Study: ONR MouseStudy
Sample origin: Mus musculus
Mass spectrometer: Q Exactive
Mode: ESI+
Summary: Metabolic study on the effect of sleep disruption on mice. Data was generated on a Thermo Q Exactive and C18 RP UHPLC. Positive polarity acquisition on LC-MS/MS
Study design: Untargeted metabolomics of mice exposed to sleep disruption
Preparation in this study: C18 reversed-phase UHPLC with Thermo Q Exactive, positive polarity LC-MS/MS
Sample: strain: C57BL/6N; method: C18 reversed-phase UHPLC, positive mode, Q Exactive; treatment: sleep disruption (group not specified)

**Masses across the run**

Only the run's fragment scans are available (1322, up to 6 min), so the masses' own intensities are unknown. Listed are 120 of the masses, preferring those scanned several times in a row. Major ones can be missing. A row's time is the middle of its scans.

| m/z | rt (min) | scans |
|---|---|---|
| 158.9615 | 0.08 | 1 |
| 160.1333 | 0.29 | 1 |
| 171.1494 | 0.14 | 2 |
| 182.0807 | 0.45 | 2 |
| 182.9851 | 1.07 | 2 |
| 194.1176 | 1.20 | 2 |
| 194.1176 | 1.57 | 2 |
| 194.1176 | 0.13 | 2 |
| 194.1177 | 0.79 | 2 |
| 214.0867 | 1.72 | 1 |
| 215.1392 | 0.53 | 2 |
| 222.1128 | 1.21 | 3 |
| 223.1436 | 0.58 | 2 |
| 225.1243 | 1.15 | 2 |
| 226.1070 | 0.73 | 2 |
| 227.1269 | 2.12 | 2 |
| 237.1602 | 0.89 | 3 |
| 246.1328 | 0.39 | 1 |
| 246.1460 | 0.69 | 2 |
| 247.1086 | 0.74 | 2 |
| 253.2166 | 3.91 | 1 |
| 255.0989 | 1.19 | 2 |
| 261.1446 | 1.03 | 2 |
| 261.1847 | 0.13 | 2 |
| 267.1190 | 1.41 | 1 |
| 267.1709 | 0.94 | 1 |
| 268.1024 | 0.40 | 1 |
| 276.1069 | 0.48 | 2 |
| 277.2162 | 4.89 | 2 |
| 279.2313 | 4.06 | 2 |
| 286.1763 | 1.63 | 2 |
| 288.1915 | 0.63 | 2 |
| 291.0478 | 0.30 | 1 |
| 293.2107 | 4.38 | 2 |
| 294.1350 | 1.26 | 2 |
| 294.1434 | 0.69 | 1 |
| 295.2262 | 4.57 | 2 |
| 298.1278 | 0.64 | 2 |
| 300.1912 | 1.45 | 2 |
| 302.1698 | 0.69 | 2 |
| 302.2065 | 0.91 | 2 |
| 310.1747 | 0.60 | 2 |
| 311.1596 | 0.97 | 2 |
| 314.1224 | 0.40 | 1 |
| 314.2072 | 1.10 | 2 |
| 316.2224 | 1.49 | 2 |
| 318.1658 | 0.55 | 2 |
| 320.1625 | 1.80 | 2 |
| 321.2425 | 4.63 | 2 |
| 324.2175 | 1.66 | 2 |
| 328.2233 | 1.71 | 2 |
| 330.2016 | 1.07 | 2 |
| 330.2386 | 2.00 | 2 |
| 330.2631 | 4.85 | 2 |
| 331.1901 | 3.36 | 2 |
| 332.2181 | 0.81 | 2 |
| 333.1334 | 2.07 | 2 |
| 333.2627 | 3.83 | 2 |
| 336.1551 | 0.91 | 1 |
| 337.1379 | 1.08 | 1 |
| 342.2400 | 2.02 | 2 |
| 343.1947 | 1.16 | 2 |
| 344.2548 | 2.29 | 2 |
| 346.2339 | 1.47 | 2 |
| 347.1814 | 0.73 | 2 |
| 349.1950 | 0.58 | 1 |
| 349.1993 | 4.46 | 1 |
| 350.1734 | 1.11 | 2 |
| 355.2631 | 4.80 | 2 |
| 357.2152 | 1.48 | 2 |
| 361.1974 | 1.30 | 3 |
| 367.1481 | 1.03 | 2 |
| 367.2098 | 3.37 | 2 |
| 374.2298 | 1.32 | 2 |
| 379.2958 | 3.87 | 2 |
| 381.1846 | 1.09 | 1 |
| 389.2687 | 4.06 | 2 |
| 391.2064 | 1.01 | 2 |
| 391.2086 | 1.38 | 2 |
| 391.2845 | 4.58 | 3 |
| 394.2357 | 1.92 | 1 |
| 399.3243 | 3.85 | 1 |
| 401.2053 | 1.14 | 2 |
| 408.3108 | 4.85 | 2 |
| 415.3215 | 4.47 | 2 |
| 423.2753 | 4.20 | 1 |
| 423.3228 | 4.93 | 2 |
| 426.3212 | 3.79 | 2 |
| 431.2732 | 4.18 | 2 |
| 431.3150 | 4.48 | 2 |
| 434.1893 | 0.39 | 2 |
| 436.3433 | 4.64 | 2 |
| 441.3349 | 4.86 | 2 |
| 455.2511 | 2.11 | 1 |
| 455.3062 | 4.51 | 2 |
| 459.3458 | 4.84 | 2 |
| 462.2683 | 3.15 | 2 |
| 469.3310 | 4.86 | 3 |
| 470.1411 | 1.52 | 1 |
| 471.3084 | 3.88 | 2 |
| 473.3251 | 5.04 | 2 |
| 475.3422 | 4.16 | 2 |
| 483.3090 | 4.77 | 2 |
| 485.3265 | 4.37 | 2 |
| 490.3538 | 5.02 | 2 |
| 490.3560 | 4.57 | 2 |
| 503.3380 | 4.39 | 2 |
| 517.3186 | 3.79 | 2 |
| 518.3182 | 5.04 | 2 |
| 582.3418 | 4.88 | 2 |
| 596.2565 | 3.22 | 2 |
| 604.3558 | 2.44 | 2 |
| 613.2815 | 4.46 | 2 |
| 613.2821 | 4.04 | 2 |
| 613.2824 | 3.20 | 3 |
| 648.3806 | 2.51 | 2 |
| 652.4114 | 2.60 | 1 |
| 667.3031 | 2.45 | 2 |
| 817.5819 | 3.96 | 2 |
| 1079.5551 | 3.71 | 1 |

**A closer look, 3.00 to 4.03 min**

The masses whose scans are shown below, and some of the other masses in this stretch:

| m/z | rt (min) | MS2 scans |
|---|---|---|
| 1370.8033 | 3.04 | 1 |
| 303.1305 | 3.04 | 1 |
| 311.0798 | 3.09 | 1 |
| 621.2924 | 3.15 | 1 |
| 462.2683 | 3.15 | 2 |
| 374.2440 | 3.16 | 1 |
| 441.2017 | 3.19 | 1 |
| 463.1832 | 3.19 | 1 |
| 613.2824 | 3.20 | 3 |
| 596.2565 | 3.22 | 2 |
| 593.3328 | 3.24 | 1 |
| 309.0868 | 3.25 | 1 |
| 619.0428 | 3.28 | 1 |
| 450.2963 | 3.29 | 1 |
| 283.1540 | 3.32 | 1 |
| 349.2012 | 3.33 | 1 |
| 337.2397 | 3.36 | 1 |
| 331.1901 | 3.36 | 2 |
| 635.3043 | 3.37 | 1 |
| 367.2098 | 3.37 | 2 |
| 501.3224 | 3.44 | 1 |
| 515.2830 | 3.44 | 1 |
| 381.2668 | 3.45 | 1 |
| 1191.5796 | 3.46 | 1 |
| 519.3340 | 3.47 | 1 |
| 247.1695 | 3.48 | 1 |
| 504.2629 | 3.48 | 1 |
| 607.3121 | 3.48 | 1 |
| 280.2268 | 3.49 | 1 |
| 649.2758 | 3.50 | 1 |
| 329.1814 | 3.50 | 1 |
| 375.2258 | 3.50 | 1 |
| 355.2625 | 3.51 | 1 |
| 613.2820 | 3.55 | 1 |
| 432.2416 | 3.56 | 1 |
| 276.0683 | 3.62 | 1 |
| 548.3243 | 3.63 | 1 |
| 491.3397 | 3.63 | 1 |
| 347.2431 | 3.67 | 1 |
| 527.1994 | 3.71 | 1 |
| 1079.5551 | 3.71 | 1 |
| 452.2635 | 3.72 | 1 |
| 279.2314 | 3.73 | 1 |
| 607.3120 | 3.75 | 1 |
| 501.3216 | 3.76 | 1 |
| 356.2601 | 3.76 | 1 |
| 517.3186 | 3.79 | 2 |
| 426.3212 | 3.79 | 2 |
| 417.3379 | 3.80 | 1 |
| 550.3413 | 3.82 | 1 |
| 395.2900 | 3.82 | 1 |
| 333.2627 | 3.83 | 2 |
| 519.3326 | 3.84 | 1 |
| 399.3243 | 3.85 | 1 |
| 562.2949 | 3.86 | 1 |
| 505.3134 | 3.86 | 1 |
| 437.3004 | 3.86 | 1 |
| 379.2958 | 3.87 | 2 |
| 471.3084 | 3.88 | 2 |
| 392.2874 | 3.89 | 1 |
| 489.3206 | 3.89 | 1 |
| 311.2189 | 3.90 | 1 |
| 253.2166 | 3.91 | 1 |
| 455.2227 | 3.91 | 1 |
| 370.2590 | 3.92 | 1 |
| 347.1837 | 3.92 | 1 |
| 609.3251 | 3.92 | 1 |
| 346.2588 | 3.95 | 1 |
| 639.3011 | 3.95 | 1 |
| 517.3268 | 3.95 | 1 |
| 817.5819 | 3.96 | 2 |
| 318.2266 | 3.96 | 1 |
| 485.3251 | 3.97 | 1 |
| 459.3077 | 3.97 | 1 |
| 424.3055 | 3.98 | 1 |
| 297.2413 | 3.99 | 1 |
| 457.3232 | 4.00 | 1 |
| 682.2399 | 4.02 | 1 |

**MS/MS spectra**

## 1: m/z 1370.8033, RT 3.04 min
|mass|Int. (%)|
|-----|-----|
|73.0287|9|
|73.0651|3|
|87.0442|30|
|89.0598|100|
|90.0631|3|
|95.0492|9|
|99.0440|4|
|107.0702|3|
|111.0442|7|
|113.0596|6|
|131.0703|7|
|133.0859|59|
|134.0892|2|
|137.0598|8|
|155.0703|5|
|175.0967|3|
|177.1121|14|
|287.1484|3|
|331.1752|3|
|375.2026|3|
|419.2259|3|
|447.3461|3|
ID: Fragments with one fitting formula: 131.0703 C6H11O3+, 111.0442 C6H7O2+, 95.0492 C6H7O+, 89.0598 C4H9O2+, 87.0442 C4H7O2+, 73.0287 C3H5O2+. Commonly read as 89.0598 (polyethylene glycol unit), though other structures fit.

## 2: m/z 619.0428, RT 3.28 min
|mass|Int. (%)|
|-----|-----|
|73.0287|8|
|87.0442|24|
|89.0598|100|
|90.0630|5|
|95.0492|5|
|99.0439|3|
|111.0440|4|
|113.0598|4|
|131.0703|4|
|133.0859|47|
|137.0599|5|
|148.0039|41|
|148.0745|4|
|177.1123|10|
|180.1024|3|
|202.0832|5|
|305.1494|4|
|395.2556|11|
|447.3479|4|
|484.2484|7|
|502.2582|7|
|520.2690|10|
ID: Fragments with one fitting formula: 95.0492 C6H7O+, 89.0598 C4H9O2+, 87.0442 C4H7O2+, 73.0287 C3H5O2+. Commonly read as 89.0598 (polyethylene glycol unit), though other structures fit.

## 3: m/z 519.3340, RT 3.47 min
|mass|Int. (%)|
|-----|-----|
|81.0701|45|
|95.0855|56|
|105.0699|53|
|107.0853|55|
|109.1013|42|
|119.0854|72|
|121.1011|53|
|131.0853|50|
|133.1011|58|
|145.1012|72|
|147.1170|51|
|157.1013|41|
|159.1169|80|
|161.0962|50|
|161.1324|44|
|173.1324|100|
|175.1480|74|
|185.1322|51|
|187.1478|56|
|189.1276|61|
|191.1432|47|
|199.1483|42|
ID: Fragments with one fitting formula: 173.1324 C13H17+, 161.1324 C12H17+, 159.1169 C12H15+, 157.1013 C12H13+, 147.1170 C11H15+, 145.1012 C11H13+, 133.1011 C10H13+, 131.0853 C10H11+, 121.1011 C9H13+, 119.0854 C9H11+, 109.1013 C8H13+, 107.0853 C8H11+, 105.0699 C8H9+, 95.0855 C7H11+, 81.0701 C6H9+.

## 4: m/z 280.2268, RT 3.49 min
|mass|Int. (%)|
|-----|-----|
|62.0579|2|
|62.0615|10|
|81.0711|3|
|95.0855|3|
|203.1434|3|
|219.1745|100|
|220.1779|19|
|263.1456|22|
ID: Formula candidates: C17H30NO2+ 0.41.

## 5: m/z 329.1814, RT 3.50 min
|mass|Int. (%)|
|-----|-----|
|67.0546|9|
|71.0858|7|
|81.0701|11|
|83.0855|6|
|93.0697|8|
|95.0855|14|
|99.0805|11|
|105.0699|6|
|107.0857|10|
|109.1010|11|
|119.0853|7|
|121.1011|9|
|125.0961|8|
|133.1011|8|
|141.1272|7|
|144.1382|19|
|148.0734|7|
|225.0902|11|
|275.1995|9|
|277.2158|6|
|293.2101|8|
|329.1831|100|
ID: Fragments with one fitting formula: 125.0961 C8H13O+, 121.1011 C9H13+, 119.0853 C9H11+, 109.1010 C8H13+, 107.0857 C8H11+, 105.0699 C8H9+, 99.0805 C6H11O+, 95.0855 C7H11+, 93.0697 C7H9+, 83.0855 C6H11+, 81.0701 C6H9+, 71.0858 C5H11+, 67.0546 C5H7+. Formula candidates: C14H25N4O5+ 0.27.

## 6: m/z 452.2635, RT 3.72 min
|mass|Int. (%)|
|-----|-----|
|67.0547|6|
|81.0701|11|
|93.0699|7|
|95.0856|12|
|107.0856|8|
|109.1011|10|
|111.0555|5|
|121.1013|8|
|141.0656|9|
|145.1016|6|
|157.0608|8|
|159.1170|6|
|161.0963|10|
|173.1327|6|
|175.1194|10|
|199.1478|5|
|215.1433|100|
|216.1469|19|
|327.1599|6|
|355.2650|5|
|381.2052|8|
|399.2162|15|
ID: Tentative composition C24H38NO7+.
Fragment ions:
- m/z 399.2162 C24H31O5+
- m/z 381.2052 C24H29O4+
- m/z 215.1433 C15H19O+
- m/z 199.1478 C15H19+
- m/z 173.1327 C13H17+
- m/z 161.0963 C11H13O+
- m/z 159.1170 C12H15+
- m/z 145.1016 C11H13+
- m/z 121.1013 C9H13+
- m/z 109.1011 C8H13+
- m/z 107.0856 C8H11+
- m/z 95.0856 C7H11+
- m/z 93.0699 C7H9+
- m/z 81.0701 C6H9+
- m/z 67.0547 C5H7+

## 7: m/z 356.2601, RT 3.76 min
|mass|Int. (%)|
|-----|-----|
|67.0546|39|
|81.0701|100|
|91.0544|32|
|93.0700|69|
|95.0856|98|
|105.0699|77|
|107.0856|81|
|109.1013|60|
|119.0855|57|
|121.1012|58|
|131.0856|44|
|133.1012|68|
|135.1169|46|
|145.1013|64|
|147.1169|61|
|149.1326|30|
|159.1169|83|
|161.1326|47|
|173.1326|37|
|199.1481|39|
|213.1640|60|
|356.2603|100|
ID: Fragments with one fitting formula: 173.1326 C13H17+, 161.1326 C12H17+, 159.1169 C12H15+, 149.1326 C11H17+, 147.1169 C11H15+, 145.1013 C11H13+, 135.1169 C10H15+, 133.1012 C10H13+, 131.0856 C10H11+, 121.1012 C9H13+, 119.0855 C9H11+, 109.1013 C8H13+, 107.0856 C8H11+, 105.0699 C8H9+, 95.0856 C7H11+, 93.0700 C7H9+, 91.0544 C7H7+, 81.0701 C6H9+, 67.0546 C5H7+. Commonly read as 91.0544 (benzyl or tropylium), though other structures fit. Formula candidates: C23H34NO2+ 0.39.

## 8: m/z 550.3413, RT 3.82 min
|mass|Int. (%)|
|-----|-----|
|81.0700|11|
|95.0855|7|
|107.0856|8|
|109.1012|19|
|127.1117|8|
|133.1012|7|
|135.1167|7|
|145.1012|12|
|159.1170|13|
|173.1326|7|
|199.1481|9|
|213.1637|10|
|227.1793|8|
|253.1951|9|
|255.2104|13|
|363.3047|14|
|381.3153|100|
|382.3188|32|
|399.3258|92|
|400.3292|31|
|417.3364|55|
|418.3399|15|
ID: C27H52NO8S+; most likely C27H48O8S as [M+NH4]+. No structure assigned.

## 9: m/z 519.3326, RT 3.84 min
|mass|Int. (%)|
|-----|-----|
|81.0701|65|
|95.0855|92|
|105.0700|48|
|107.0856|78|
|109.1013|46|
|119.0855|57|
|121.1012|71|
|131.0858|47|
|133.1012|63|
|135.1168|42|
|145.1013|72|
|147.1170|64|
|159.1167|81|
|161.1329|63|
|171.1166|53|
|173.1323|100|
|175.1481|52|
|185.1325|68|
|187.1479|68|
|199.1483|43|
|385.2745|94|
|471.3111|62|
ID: Tentative composition C30H47O7+. This scan alone may not settle the call.
Fragment ions:
- m/z 471.3111 C29H43O5+
- m/z 385.2745 C25H37O3+
- m/z 199.1483 C15H19+
- m/z 187.1479 C14H19+
- m/z 185.1325 C14H17+
- m/z 175.1481 C13H19+
- m/z 173.1323 C13H17+
- m/z 171.1166 C13H15+
- m/z 161.1329 C12H17+
- m/z 159.1167 C12H15+
- m/z 147.1170 C11H15+
- m/z 145.1013 C11H13+
- m/z 135.1168 C10H15+
- m/z 133.1012 C10H13+
- m/z 131.0858 C10H11+
- m/z 121.1012 C9H13+
- m/z 119.0855 C9H11+
- m/z 109.1013 C8H13+
- m/z 107.0856 C8H11+
- m/z 105.0700 C8H9+
- m/z 95.0855 C7H11+
- m/z 81.0701 C6H9+

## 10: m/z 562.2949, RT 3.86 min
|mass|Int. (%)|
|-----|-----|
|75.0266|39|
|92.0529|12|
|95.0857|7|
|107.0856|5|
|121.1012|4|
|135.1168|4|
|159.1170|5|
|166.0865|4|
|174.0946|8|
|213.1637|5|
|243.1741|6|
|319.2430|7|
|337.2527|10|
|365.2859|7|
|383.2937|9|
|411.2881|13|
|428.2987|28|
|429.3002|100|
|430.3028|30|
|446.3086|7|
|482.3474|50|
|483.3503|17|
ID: Fragments with one fitting formula: 159.1170 C12H15+, 95.0857 C7H11+.

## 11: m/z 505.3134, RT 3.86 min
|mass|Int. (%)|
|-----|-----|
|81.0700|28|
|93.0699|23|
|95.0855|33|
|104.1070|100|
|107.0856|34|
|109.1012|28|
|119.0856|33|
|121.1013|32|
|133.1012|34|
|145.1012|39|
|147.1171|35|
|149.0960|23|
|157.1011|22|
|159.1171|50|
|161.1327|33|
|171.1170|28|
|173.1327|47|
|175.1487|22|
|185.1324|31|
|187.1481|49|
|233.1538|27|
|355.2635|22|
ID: C29H45O7+; most likely C29H44O7 as [M+H]+. No structure assigned.
Fragment ions:
- m/z 355.2635 C24H35O2+
- m/z 233.1538 C15H21O2+
- m/z 187.1481 C14H19+
- m/z 185.1324 C14H17+
- m/z 175.1487 C13H19+
- m/z 173.1327 C13H17+
- m/z 171.1170 C13H15+
- m/z 161.1327 C12H17+
- m/z 159.1171 C12H15+
- m/z 157.1011 C12H13+
- m/z 149.0960 C10H13O+
- m/z 147.1171 C11H15+
- m/z 145.1012 C11H13+
- m/z 133.1012 C10H13+
- m/z 121.1013 C9H13+
- m/z 119.0856 C9H11+
- m/z 109.1012 C8H13+
- m/z 107.0856 C8H11+
- m/z 95.0855 C7H11+
- m/z 93.0699 C7H9+
- m/z 81.0700 C6H9+

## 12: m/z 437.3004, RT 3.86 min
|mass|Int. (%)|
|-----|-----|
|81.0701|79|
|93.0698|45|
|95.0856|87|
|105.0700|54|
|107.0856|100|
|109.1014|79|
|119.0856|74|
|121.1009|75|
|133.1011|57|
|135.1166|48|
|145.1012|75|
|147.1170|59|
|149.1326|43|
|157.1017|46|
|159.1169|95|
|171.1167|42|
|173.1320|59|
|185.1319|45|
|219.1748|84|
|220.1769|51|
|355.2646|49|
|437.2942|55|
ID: Level 4: C24H41N2O5+.
Fragment ions:
- m/z 219.1748 C15H23O+
- m/z 185.1319 C14H17+
- m/z 173.1320 C13H17+
- m/z 171.1167 C13H15+
- m/z 159.1169 C12H15+
- m/z 157.1017 C12H13+
- m/z 149.1326 C11H17+
- m/z 147.1170 C11H15+
- m/z 145.1012 C11H13+
- m/z 135.1166 C10H15+
- m/z 133.1011 C10H13+
- m/z 121.1009 C9H13+
- m/z 119.0856 C9H11+
- m/z 109.1014 C8H13+
- m/z 107.0856 C8H11+
- m/z 105.0700 C8H9+
- m/z 95.0856 C7H11+
- m/z 93.0698 C7H9+
- m/z 81.0701 C6H9+

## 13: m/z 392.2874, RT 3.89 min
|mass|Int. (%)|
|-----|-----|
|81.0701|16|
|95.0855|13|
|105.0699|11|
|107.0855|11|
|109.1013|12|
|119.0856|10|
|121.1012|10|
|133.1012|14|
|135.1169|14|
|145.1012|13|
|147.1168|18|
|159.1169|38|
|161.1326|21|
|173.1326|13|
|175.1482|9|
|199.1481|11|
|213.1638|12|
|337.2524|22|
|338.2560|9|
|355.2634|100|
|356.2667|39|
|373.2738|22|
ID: The ion is C24H39O4+. The selected precursor is its M+1 isotope peak.

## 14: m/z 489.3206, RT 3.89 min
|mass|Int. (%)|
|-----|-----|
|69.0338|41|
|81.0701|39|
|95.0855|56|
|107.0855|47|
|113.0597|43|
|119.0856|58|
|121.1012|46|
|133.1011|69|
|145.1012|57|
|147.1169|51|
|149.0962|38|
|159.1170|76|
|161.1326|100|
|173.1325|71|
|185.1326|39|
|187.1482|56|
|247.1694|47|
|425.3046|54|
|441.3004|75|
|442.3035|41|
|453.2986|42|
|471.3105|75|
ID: [M+H]+ of C29H44O6; a weak lead is CC1(C)CCC2(C(=O)O)CCC3=C(CCC4C3(C)CCC3C4(C)CC(O)C(O)C3(C)C(=O)O)C2C1 or something close to it.
Possible structures for C29H44O6 [M+H]+ (probability):
- CC1(C)CCC2(C(=O)O)CCC3=C(CCC4C3(C)CCC3C4(C)CC(O)C(O)C3(C)C(=O)O)C2C1 (0.37)
- other (0.63)
Fragment ions:
- m/z 471.3105 C29H43O5+
- m/z 453.2986 C29H41O4+
- m/z 441.3004 C28H41O4+
- m/z 425.3046 C28H41O3+
- m/z 247.1694 C16H23O2+
- m/z 187.1482 C14H19+
- m/z 185.1326 C14H17+
- m/z 173.1325 C13H17+
- m/z 161.1326 C12H17+
- m/z 159.1170 C12H15+
- m/z 149.0962 C10H13O+
- m/z 147.1169 C11H15+
- m/z 145.1012 C11H13+
- m/z 133.1011 C10H13+
- m/z 121.1012 C9H13+
- m/z 119.0856 C9H11+
- m/z 113.0597 C6H9O2+
- m/z 107.0855 C8H11+
- m/z 95.0855 C7H11+
- m/z 81.0701 C6H9+
- m/z 69.0338 C4H5O+

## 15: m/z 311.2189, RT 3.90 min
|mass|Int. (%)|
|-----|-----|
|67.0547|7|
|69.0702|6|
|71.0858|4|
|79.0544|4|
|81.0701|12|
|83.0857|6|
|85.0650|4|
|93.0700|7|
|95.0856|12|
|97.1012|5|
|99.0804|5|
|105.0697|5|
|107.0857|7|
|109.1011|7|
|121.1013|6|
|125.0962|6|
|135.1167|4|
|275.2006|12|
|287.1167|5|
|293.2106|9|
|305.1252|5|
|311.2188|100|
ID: C16H32NaO4+; most likely C16H32O4 as [M+Na]+. No structure assigned. This scan alone may not settle the call.
Fragment ions:
- m/z 311.2188 C16H32NaO4+ precursor
- m/z 135.1167 C10H15+
- m/z 125.0962 C8H13O+
- m/z 121.1013 C9H13+
- m/z 109.1011 C8H13+
- m/z 107.0857 C8H11+
- m/z 105.0697 C8H9+
- m/z 99.0804 C6H11O+
- m/z 97.1012 C7H13+
- m/z 95.0856 C7H11+
- m/z 93.0700 C7H9+
- m/z 85.0650 C5H9O+
- m/z 83.0857 C6H11+
- m/z 81.0701 C6H9+
- m/z 79.0544 C6H7+
- m/z 71.0858 C5H11+
- m/z 69.0702 C5H9+
- m/z 67.0547 C5H7+

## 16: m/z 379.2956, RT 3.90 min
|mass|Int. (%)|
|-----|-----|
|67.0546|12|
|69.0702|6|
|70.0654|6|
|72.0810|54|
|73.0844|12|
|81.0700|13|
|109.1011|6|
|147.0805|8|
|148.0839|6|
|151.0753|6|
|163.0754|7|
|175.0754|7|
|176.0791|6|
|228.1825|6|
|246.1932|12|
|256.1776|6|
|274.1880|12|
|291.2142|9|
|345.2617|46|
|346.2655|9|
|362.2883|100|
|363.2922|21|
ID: Tentative composition C22H39N2O3+. This scan alone may not settle the call. Much of the strong signal is not assigned to this ion.

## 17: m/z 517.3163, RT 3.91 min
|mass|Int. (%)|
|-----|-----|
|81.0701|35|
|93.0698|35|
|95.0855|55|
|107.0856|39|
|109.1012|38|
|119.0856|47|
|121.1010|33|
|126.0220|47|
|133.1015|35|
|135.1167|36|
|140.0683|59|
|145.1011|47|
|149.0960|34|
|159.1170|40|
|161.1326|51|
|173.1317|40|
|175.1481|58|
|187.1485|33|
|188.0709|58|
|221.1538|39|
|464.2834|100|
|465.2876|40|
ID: C30H45O7+; most likely C30H44O7 as [M+H]+. No structure assigned.
Fragment ions:
- m/z 221.1538 C14H21O2+
- m/z 187.1485 C14H19+
- m/z 175.1481 C13H19+
- m/z 173.1317 C13H17+
- m/z 161.1326 C12H17+
- m/z 159.1170 C12H15+
- m/z 149.0960 C10H13O+
- m/z 145.1011 C11H13+
- m/z 135.1167 C10H15+
- m/z 133.1015 C10H13+
- m/z 121.1010 C9H13+
- m/z 119.0856 C9H11+
- m/z 109.1012 C8H13+
- m/z 107.0856 C8H11+
- m/z 95.0855 C7H11+
- m/z 93.0698 C7H9+
- m/z 81.0701 C6H9+

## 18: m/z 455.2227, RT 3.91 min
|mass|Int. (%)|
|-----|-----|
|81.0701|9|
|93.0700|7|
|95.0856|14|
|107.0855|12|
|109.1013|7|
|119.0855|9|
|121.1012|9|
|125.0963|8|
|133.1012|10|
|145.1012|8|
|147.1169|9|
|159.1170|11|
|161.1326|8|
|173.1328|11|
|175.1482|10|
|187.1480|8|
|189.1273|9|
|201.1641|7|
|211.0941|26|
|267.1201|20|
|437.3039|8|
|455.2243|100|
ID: Tentative composition C21H36NaO9+. This scan alone may not settle the call.
Fragment ions:
- m/z 455.2243 C21H36NaO9+ precursor
- m/z 267.1201 C12H20NaO5+
- m/z 211.0941 C9H16NaO4+
- m/z 201.1641 C15H21+
- m/z 189.1273 C13H17O+
- m/z 187.1480 C14H19+
- m/z 175.1482 C13H19+
- m/z 173.1328 C13H17+
- m/z 161.1326 C12H17+
- m/z 159.1170 C12H15+
- m/z 147.1169 C11H15+
- m/z 145.1012 C11H13+
- m/z 133.1012 C10H13+
- m/z 125.0963 C8H13O+
- m/z 121.1012 C9H13+
- m/z 119.0855 C9H11+
- m/z 109.1013 C8H13+
- m/z 107.0855 C8H11+
- m/z 95.0856 C7H11+
- m/z 93.0700 C7H9+
- m/z 81.0701 C6H9+

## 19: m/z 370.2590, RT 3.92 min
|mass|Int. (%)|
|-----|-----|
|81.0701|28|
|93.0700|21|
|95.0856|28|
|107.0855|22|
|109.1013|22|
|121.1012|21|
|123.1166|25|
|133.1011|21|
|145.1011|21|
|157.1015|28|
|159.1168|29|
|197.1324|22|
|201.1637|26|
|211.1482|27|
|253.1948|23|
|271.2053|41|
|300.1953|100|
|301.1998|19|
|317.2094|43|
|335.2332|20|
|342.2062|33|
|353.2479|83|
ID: The ion is C20H36NO5+.
Fragment ions:
- m/z 300.1953 C19H26NO2+
- m/z 271.2053 C19H27O+
- m/z 253.1948 C19H25+
- m/z 201.1637 C15H21+
- m/z 197.1324 C15H17+
- m/z 159.1168 C12H15+
- m/z 157.1015 C12H13+
- m/z 145.1011 C11H13+
- m/z 133.1011 C10H13+
- m/z 123.1166 C9H15+
- m/z 121.1012 C9H13+
- m/z 109.1013 C8H13+
- m/z 107.0855 C8H11+
- m/z 95.0856 C7H11+
- m/z 93.0700 C7H9+
- m/z 81.0701 C6H9+

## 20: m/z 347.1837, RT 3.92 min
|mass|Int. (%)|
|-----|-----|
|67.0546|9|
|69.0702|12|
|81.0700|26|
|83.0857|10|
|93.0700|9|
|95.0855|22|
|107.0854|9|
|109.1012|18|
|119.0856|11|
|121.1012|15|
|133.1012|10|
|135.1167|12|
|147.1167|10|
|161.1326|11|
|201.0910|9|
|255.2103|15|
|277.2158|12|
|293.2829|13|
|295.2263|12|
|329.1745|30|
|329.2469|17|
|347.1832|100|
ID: C20H27O5+; most likely C20H26O5 as [M+H]+. No structure assigned. This scan alone may not settle the call.
Fragment ions:
- m/z 347.1832 C20H27O5+ precursor
- m/z 329.1745 C20H25O4+
- m/z 201.0910 C13H13O2+
- m/z 161.1326 C12H17+
- m/z 147.1167 C11H15+
- m/z 135.1167 C10H15+
- m/z 133.1012 C10H13+
- m/z 121.1012 C9H13+
- m/z 119.0856 C9H11+
- m/z 109.1012 C8H13+
- m/z 107.0854 C8H11+
- m/z 95.0855 C7H11+
- m/z 93.0700 C7H9+
- m/z 83.0857 C6H11+
- m/z 81.0700 C6H9+
- m/z 69.0702 C5H9+
- m/z 67.0546 C5H7+

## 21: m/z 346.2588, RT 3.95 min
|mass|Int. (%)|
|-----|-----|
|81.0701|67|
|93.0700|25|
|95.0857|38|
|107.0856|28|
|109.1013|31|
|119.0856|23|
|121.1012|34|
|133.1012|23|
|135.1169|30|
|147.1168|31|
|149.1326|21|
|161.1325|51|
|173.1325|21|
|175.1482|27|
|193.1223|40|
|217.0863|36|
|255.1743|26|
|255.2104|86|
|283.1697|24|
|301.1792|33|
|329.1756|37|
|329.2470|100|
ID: C18H36NO5+; most likely C18H32O5 as [M+NH4]+. No structure assigned. This scan alone may not settle the call.
Fragment ions:
- m/z 175.1482 C13H19+
- m/z 173.1325 C13H17+
- m/z 161.1325 C12H17+
- m/z 149.1326 C11H17+
- m/z 147.1168 C11H15+
- m/z 135.1169 C10H15+
- m/z 133.1012 C10H13+
- m/z 121.1012 C9H13+
- m/z 119.0856 C9H11+
- m/z 109.1013 C8H13+
- m/z 107.0856 C8H11+
- m/z 95.0857 C7H11+
- m/z 93.0700 C7H9+
- m/z 81.0701 C6H9+

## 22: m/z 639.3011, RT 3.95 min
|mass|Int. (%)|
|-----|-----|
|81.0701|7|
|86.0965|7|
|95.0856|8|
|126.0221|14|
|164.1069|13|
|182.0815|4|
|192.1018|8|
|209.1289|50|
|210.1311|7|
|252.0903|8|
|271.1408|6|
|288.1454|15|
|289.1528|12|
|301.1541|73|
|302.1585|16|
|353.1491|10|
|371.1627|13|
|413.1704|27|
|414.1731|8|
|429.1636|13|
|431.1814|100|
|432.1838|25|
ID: Fragments with one fitting formula: 95.0856 C7H11+, 86.0965 C5H12N+, 81.0701 C6H9+.

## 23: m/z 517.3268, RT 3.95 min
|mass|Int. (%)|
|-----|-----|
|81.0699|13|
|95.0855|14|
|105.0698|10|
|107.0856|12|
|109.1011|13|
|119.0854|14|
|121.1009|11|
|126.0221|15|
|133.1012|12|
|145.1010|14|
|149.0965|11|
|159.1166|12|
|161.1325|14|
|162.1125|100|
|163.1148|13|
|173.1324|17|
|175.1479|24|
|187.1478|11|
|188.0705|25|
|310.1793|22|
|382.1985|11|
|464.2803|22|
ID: Formula candidates: C29H45N2O6+ 0.53. Under C29H45N2O6+: assigned product ions: 464.2803 C29H38NO4+, 310.1793 C20H24NO2+, 188.0705 C11H10NO2+, 187.1478 C14H19+, 175.1479 C13H19+, 173.1324 C13H17+, 162.1125 C7H16NO3+, 161.1325 C12H17+, 159.1166 C12H15+, 149.0965 C10H13O+, 145.1010 C11H13+, 133.1012 C10H13+, 121.1009 C9H13+, 119.0854 C9H11+, 109.1011 C8H13+, 107.0856 C8H11+, 105.0698 C8H9+, 95.0855 C7H11+, 81.0699 C6H9+.

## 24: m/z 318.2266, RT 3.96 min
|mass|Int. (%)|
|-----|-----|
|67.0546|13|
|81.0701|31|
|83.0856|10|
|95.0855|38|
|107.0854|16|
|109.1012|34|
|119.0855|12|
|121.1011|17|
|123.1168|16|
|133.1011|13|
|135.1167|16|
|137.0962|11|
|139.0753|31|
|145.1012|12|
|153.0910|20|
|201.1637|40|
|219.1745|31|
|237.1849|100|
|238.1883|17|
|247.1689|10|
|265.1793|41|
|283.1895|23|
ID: C16H32NO5+; most likely C16H28O5 as [M+NH4]+. No structure assigned.
Fragment ions:
- m/z 283.1895 C16H27O4+
- m/z 265.1793 C16H25O3+
- m/z 247.1689 C16H23O2+
- m/z 237.1849 C15H25O2+
- m/z 219.1745 C15H23O+
- m/z 201.1637 C15H21+
- m/z 153.0910 C9H13O2+
- m/z 145.1012 C11H13+
- m/z 139.0753 C8H11O2+
- m/z 137.0962 C9H13O+
- m/z 135.1167 C10H15+
- m/z 133.1011 C10H13+
- m/z 123.1168 C9H15+
- m/z 121.1011 C9H13+
- m/z 119.0855 C9H11+
- m/z 109.1012 C8H13+
- m/z 107.0854 C8H11+
- m/z 95.0855 C7H11+
- m/z 83.0856 C6H11+
- m/z 81.0701 C6H9+
- m/z 67.0546 C5H7+

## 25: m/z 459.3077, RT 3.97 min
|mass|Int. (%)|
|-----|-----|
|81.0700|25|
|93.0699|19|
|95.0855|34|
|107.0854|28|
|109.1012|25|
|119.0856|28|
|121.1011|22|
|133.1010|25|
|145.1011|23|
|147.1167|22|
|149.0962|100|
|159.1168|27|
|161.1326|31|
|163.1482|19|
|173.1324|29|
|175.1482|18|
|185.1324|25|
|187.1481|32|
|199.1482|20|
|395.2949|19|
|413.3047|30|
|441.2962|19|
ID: Tentative composition C28H43O5+. This scan alone may not settle the call.
Fragment ions:
- m/z 413.3047 C27H41O3+
- m/z 395.2949 C27H39O2+
- m/z 199.1482 C15H19+
- m/z 187.1481 C14H19+
- m/z 185.1324 C14H17+
- m/z 175.1482 C13H19+
- m/z 173.1324 C13H17+
- m/z 163.1482 C12H19+
- m/z 161.1326 C12H17+
- m/z 159.1168 C12H15+
- m/z 149.0962 C10H13O+
- m/z 147.1167 C11H15+
- m/z 145.1011 C11H13+
- m/z 133.1010 C10H13+
- m/z 121.1011 C9H13+
- m/z 119.0856 C9H11+
- m/z 109.1012 C8H13+
- m/z 107.0854 C8H11+
- m/z 95.0855 C7H11+
- m/z 93.0699 C7H9+
- m/z 81.0700 C6H9+

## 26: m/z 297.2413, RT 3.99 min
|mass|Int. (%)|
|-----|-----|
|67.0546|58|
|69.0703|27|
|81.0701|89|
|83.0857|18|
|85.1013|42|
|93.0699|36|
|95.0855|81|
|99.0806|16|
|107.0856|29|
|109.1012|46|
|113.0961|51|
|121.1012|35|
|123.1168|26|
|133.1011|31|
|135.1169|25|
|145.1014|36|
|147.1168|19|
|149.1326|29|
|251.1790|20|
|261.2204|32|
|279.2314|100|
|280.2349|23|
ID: FA 18:1;O2, C18H34O4, [M+H-H2O]+ (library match).
Fragment ions:
- m/z 279.2314 C18H31O2+
- m/z 261.2204 C18H29O+
- m/z 149.1326 C11H17+
- m/z 147.1168 C11H15+
- m/z 145.1014 C11H13+
- m/z 135.1169 C10H15+
- m/z 133.1011 C10H13+
- m/z 123.1168 C9H15+
- m/z 121.1012 C9H13+
- m/z 113.0961 C7H13O+
- m/z 109.1012 C8H13+
- m/z 107.0856 C8H11+
- m/z 99.0806 C6H11O+
- m/z 95.0855 C7H11+
- m/z 93.0699 C7H9+
- m/z 85.1013 C6H13+
- m/z 83.0857 C6H11+
- m/z 81.0701 C6H9+
- m/z 69.0703 C5H9+
- m/z 67.0546 C5H7+

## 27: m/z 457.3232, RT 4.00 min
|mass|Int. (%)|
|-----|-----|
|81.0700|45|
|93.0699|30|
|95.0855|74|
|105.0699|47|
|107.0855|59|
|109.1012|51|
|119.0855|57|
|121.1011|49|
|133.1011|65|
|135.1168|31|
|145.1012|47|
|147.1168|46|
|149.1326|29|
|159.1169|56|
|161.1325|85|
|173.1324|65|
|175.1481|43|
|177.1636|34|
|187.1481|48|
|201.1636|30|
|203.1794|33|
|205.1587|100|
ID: Ion C31H41N2O+; neutral C31H40N2O, RDBE 13; structure open.
Fragment ions:
- m/z 205.1587 C14H21O+
- m/z 203.1794 C15H23+
- m/z 201.1636 C15H21+
- m/z 187.1481 C14H19+
- m/z 177.1636 C13H21+
- m/z 175.1481 C13H19+
- m/z 173.1324 C13H17+
- m/z 161.1325 C12H17+
- m/z 159.1169 C12H15+
- m/z 149.1326 C11H17+
- m/z 147.1168 C11H15+
- m/z 145.1012 C11H13+
- m/z 135.1168 C10H15+
- m/z 133.1011 C10H13+
- m/z 121.1011 C9H13+
- m/z 119.0855 C9H11+
- m/z 109.1012 C8H13+
- m/z 107.0855 C8H11+
- m/z 105.0699 C8H9+
- m/z 95.0855 C7H11+
- m/z 93.0699 C7H9+
- m/z 81.0700 C6H9+

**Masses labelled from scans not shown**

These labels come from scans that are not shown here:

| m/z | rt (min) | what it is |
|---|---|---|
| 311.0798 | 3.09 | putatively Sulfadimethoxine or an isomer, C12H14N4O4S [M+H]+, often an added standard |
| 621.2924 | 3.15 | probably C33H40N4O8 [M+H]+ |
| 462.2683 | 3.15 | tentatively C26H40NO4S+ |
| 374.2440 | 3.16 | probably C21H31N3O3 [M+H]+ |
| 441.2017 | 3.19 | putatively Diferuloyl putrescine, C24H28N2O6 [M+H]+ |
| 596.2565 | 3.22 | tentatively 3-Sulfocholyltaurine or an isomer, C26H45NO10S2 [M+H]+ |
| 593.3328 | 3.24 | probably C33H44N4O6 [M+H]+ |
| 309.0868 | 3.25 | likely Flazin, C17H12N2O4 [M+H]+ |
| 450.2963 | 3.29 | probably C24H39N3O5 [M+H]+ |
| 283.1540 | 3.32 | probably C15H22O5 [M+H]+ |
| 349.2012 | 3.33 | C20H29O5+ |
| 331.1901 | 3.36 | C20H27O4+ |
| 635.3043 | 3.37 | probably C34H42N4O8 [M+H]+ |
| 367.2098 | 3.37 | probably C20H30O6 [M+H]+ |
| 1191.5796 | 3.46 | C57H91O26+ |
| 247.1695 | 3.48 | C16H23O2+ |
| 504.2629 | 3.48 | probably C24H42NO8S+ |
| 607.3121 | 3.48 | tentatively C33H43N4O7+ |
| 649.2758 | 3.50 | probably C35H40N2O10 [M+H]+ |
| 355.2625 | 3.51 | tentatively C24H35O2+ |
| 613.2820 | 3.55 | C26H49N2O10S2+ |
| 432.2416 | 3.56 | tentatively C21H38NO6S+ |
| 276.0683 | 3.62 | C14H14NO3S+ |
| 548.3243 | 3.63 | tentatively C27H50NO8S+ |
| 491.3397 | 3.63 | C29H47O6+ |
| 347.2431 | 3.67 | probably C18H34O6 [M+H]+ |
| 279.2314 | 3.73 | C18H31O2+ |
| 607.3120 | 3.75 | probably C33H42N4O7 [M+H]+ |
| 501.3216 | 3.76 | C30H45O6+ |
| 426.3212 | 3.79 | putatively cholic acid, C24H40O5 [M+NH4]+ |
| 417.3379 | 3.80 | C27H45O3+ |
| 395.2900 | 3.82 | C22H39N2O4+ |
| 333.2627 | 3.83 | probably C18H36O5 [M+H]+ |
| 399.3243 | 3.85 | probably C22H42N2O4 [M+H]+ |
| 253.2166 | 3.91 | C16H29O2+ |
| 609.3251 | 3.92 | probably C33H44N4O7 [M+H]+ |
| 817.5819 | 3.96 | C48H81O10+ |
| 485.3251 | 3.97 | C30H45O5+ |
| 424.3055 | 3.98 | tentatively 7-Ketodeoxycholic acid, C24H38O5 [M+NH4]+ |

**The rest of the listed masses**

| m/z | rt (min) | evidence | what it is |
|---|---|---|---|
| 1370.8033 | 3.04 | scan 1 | unknown |
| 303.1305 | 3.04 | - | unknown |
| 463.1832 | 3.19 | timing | probably [M+Na]+ of the molecule that gives 441.2017 (putatively Diferuloyl putrescine) |
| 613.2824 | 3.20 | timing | probably [M+NH4]+ of the molecule that gives 596.2565 (tentatively 3-Sulfocholyltaurine or an isomer) |
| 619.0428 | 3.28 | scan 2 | unknown |
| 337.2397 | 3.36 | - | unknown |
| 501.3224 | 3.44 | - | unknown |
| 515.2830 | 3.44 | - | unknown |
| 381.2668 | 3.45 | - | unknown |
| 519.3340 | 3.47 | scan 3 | unknown |
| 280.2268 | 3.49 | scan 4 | unknown |
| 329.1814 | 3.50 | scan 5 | unknown |
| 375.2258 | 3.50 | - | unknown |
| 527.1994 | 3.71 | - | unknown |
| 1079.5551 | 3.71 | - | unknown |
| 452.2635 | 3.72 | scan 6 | tentatively C24H38NO7+ |
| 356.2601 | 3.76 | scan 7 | unknown |
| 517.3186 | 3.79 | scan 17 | probably C30H44O7 [M+H]+ |
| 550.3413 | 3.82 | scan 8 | probably C27H48O8S [M+NH4]+ |
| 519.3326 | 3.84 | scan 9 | tentatively C30H47O7+ |
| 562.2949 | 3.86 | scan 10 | unknown |
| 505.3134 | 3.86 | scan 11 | probably C29H44O7 [M+H]+ |
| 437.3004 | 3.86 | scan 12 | C24H41N2O5+ |
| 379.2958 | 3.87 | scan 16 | tentatively C22H39N2O3+ (the spectrum may be mixed) |
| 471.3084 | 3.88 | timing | probably [M+H-H2O]+ of the molecule that gives 489.3206 (C29H44O6) |
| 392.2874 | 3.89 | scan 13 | perhaps an isotope peak of C24H39O4+ |
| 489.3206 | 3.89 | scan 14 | tentatively CC1(C)CCC2(C(=O)O)CCC3=C(CCC4C3(C)CCC3C4(C)CC(O)C(O)C3(C)C(=O)O)C2C1 or an isomer, C29H44O6 [M+H]+ |
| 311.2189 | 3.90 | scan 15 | probably C16H32O4 [M+Na]+ |
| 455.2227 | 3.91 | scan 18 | tentatively C21H36NaO9+ |
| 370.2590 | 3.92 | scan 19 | C20H36NO5+ |
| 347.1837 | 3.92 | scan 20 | probably C20H26O5 [M+H]+ |
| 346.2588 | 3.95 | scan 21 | probably C18H32O5 [M+NH4]+ |
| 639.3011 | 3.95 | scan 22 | unknown |
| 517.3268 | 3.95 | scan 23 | unknown |
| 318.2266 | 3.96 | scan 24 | probably C16H28O5 [M+NH4]+ |
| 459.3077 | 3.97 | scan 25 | tentatively C28H43O5+ |
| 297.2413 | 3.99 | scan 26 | putatively FA 18:1;O2, C18H34O4 [M+H-H2O]+ |
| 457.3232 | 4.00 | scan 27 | C31H41N2O+ |
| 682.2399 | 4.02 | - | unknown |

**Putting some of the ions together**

- At 3.19 min, 2 masses probably come from one molecule, putatively Diferuloyl putrescine (C24H28N2O6): 441.2017 [M+H]+ and 463.1832 [M+Na]+.
- At 3.22 min, 2 masses probably come from one molecule, tentatively 3-Sulfocholyltaurine or an isomer (C26H45NO10S2): 596.2565 [M+H]+ and 613.2824 [M+NH4]+.
- At 3.89 min, 2 masses probably come from one molecule, tentatively CC1(C)CCC2(C(=O)O)CCC3=C(CCC4C3(C)CCC3C4(C)CC(O)C(O)C3(C)C(=O)O)C2C1 or an isomer (C29H44O6): 489.3206 [M+H]+ and 471.3084 [M+H-H2O]+.